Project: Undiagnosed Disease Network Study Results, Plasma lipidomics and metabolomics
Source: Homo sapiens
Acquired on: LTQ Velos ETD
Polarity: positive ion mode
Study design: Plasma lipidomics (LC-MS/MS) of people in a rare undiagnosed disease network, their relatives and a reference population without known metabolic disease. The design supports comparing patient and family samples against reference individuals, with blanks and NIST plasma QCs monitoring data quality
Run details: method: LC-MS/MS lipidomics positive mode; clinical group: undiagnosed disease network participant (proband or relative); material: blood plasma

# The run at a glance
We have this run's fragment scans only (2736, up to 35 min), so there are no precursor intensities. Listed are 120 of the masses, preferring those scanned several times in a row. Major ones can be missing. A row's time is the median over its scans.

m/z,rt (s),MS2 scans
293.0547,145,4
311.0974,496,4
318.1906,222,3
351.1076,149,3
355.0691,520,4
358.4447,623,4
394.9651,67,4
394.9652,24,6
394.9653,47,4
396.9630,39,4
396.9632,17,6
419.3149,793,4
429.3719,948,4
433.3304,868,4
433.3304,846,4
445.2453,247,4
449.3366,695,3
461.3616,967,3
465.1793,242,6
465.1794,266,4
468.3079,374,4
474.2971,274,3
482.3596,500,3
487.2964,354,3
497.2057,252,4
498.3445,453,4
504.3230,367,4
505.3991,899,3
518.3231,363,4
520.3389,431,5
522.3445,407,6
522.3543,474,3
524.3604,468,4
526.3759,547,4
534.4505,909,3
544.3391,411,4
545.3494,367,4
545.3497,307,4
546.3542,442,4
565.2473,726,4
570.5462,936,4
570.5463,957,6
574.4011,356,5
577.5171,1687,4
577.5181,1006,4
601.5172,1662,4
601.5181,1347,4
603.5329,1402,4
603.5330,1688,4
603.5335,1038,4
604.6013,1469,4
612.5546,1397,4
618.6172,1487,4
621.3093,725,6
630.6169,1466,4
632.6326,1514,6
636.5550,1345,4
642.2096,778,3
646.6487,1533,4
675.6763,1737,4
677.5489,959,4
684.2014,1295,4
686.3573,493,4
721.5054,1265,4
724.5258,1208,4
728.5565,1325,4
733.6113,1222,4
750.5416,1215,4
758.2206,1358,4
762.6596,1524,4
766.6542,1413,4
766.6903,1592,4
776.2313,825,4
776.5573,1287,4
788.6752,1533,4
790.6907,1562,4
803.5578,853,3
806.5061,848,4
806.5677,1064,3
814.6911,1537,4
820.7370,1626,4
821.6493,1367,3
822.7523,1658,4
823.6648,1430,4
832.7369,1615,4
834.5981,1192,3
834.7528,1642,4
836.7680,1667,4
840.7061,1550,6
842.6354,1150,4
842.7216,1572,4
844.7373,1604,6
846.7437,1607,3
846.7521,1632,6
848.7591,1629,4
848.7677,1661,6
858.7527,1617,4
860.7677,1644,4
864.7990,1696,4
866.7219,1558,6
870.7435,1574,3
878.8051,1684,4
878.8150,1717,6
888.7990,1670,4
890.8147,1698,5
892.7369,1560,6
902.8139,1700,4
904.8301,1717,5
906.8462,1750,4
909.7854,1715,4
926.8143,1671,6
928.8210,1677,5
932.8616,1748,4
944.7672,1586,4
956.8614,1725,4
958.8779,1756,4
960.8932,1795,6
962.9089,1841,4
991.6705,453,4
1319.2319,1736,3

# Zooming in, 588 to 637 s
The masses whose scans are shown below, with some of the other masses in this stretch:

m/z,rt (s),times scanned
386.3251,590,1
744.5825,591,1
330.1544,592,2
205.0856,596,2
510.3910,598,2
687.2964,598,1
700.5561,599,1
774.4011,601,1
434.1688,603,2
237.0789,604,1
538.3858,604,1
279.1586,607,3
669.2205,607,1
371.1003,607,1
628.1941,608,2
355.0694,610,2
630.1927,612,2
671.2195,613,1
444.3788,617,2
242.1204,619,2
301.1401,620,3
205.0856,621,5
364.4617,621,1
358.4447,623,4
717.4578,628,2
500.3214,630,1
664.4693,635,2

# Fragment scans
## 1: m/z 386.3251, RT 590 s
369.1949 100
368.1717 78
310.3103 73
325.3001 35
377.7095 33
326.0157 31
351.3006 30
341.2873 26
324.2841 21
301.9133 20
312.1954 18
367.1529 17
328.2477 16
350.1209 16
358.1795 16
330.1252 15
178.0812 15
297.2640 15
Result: Ion formula probably C22H44NO4+. Some main peaks are unassigned, so the spectrum may be mixed.

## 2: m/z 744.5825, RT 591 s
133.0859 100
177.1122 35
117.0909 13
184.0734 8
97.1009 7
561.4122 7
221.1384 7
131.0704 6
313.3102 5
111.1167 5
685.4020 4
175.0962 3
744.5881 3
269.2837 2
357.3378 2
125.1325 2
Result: [M+NH4]+ of C38H78O12; a weak lead is CCCCCCCCCCCCCCCCOCCOCCOCCOCCOCCOCCOCCOCCOCCOCCOCCO or something close to it. Class: Organooxygen compounds.
Peaks: m/z 97.1009 C7H13+ | m/z 111.1167 C8H15+ | m/z 117.0909 C6H13O2+ | m/z 131.0704 C6H11O3+ | m/z 133.0859 C6H13O3+ | m/z 177.1122 C8H17O4+ | m/z 221.1384 C10H21O5+ | m/z 313.3102 C20H41O2+ | m/z 744.5881 C38H82NO12+ (precursor)

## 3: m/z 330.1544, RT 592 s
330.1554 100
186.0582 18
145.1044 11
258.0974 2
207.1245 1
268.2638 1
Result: Tentative formulas, best first: C16H28NO2S2+ 0.69. If right, neutral C16H27NO2S2, [M+H]+. If C16H28NO2S2+: fragments: 258.0974 C12H20NOS2+, 186.0582 C8H12NO2S+, 145.1044 C8H17S+.

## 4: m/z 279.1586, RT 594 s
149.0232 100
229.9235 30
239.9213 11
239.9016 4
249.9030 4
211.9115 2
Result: [M+H]+ of C16H22O4; a weak lead is Dibutyl phthalate, CCCCOC(=O)c1ccccc1C(=O)OCCCC or something close to it.
Peaks: m/z 149.0232 C8H5O3+
Ranked candidates for C16H22O4 [M+H]+: 0.35 Dibutyl phthalate, CCCCOC(=O)c1ccccc1C(=O)OCCCC | 0.65 other

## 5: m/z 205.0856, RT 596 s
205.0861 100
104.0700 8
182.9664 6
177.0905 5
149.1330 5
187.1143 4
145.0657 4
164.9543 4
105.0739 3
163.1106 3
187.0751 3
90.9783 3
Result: Ion formula probably C12H13O3+. A better scan would help confirm this.

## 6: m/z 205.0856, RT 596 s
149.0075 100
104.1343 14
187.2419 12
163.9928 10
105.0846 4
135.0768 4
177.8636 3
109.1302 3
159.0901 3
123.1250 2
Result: Ion formula probably C12H13O3+. A better scan would help confirm this. Some main peaks are unassigned, so the spectrum may be mixed.

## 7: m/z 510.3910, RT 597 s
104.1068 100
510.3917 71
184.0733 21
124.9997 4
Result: Probably LPC O-18:0, C26H56NO6P, as [M+H]+.
Peaks: m/z 104.1068 C5H14NO+ | m/z 124.9997 C2H6O4P+ | m/z 184.0733 C5H15NO4P+ | m/z 510.3917 C26H57NO6P+ (precursor)

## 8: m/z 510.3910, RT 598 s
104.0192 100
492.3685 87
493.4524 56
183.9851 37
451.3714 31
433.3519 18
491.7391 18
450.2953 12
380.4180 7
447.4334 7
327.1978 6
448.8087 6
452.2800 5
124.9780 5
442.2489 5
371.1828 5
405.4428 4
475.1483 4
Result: Ion formula probably C26H57NO6P+. Some main peaks are unassigned, so the spectrum may be mixed.

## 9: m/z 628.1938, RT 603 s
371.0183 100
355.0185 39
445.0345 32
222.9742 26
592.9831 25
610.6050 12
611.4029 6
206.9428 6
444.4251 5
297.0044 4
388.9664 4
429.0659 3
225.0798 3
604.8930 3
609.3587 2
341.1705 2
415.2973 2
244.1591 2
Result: Likely siloxane background ion. A better scan would help confirm this.

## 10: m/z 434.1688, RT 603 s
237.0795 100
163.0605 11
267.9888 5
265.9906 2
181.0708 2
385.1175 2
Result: Ion formula probably C22H26F2N3O2S+. A better scan would help confirm this.

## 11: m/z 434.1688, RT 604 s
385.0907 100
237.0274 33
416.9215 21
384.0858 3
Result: Ion formula probably C22H26F2N3O2S+. A better scan would help confirm this. Some main peaks are unassigned, so the spectrum may be mixed.

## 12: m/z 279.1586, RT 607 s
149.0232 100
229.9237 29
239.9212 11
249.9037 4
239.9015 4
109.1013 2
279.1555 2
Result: Likely formula C16H22O4 ([M+H]+, ion C16H23O4+). Class: Benzene and substituted derivatives.
Peaks: m/z 149.0232 C8H5O3+

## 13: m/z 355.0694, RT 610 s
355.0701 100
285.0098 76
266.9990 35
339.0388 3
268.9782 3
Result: Likely siloxane background ion.

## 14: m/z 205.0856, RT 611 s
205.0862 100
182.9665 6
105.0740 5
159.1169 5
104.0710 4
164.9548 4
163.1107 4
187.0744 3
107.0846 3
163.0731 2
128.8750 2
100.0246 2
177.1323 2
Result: Ion formula probably C12H13O3+. A better scan would help confirm this.

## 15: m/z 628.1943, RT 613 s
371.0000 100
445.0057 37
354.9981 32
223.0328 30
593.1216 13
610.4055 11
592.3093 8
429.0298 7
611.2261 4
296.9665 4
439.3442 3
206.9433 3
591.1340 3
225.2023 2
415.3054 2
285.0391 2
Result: Likely siloxane background ion. A better scan would help confirm this.

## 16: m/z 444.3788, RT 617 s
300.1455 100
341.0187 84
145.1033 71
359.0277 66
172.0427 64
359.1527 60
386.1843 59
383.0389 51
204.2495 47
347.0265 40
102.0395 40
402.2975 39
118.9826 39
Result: Likely siloxane background ion. A better scan would help confirm this.

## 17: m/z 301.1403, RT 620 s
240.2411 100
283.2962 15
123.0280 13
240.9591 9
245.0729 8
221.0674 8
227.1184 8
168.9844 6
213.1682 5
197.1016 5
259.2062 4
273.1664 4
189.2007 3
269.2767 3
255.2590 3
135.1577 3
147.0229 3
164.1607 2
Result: Ion formula probably C16H22NaO4+. A better scan would help confirm this. Some main peaks are unassigned, so the spectrum may be mixed.

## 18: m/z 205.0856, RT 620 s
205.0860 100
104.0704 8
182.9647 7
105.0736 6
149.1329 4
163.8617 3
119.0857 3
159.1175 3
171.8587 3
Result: Ion formula probably C12H13O3+. A better scan would help confirm this.

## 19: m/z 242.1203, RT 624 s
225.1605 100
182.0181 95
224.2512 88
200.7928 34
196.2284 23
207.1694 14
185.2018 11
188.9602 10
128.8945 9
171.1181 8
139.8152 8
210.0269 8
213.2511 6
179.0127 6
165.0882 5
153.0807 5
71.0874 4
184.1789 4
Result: Ion formula probably C12H20NO2S+. A better scan would help confirm this. Some main peaks are unassigned, so the spectrum may be mixed.

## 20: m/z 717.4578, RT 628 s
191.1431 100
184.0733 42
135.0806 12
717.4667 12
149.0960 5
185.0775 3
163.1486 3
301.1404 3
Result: Low-mass fragments fit 149.0960 C10H13O+, 135.0806 C9H11O+.

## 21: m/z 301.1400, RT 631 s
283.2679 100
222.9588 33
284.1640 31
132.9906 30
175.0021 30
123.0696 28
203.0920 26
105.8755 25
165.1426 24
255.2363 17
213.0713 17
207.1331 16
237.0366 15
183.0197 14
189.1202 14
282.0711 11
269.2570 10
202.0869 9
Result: Ion formula C16H22NaO4+; adduct and structure open. Another ion of the same compound would help confirm this.

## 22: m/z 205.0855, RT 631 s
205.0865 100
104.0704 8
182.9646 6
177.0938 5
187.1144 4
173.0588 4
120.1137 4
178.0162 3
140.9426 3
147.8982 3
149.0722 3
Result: Ion formula probably C12H13O3+. A better scan would help confirm this.

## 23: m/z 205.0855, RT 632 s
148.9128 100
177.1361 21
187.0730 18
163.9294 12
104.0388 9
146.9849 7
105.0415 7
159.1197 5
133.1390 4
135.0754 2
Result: Ion formula probably C12H13O3+. A better scan would help confirm this. Some main peaks are unassigned, so the spectrum may be mixed.

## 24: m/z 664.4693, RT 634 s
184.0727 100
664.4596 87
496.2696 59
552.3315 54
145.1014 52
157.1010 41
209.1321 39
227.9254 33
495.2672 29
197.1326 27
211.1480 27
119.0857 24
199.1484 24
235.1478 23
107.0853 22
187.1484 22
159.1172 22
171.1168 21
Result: Low-mass fragments fit 171.1168 C13H15+, 159.1172 C12H15+, 157.1010 C12H13+, 145.1014 C11H13+, 119.0857 C9H11+, 107.0853 C8H11+.

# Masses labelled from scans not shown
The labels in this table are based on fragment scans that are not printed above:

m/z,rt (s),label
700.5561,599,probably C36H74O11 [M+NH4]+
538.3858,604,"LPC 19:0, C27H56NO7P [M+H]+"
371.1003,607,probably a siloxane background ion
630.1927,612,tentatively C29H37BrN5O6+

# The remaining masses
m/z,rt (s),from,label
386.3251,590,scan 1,tentatively C22H44NO4+ (the spectrum may be mixed)
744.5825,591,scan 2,"tentatively CCCCCCCCCCCCCCCCOCCOCCOCCOCCOCCOCCOCCOCCOCCOCCOCCO or an isomer, C38H78O12 [M+NH4]+, usually a lab contaminant"
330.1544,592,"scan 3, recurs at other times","no label (perhaps background, or a peak's tail)"
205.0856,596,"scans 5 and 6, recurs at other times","tentatively C12H13O3+ (perhaps background, or a peak's tail)"
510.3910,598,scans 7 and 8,"likely LPC O-18:0, C26H56NO6P [M+H]+"
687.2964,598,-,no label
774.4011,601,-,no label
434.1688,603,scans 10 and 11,tentatively C22H26F2N3O2S+
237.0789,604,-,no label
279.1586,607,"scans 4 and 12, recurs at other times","tentatively Dibutyl phthalate or an isomer, C16H22O4 [M+H]+, usually a lab contaminant (perhaps background, or a peak's tail)"
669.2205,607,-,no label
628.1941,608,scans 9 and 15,probably a siloxane background ion
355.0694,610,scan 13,probably a siloxane background ion
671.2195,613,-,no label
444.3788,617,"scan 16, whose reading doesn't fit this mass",no label
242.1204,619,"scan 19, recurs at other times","tentatively C12H20NO2S+ (the spectrum may be mixed) (perhaps background, or a peak's tail)"
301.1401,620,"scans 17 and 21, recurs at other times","tentatively C16H22NaO4+ (the spectrum may be mixed) (perhaps background, or a peak's tail)"
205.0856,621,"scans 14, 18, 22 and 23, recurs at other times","tentatively C12H13O3+ (perhaps background, or a peak's tail)"
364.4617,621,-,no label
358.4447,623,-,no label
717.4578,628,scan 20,no label
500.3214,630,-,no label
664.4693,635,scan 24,no label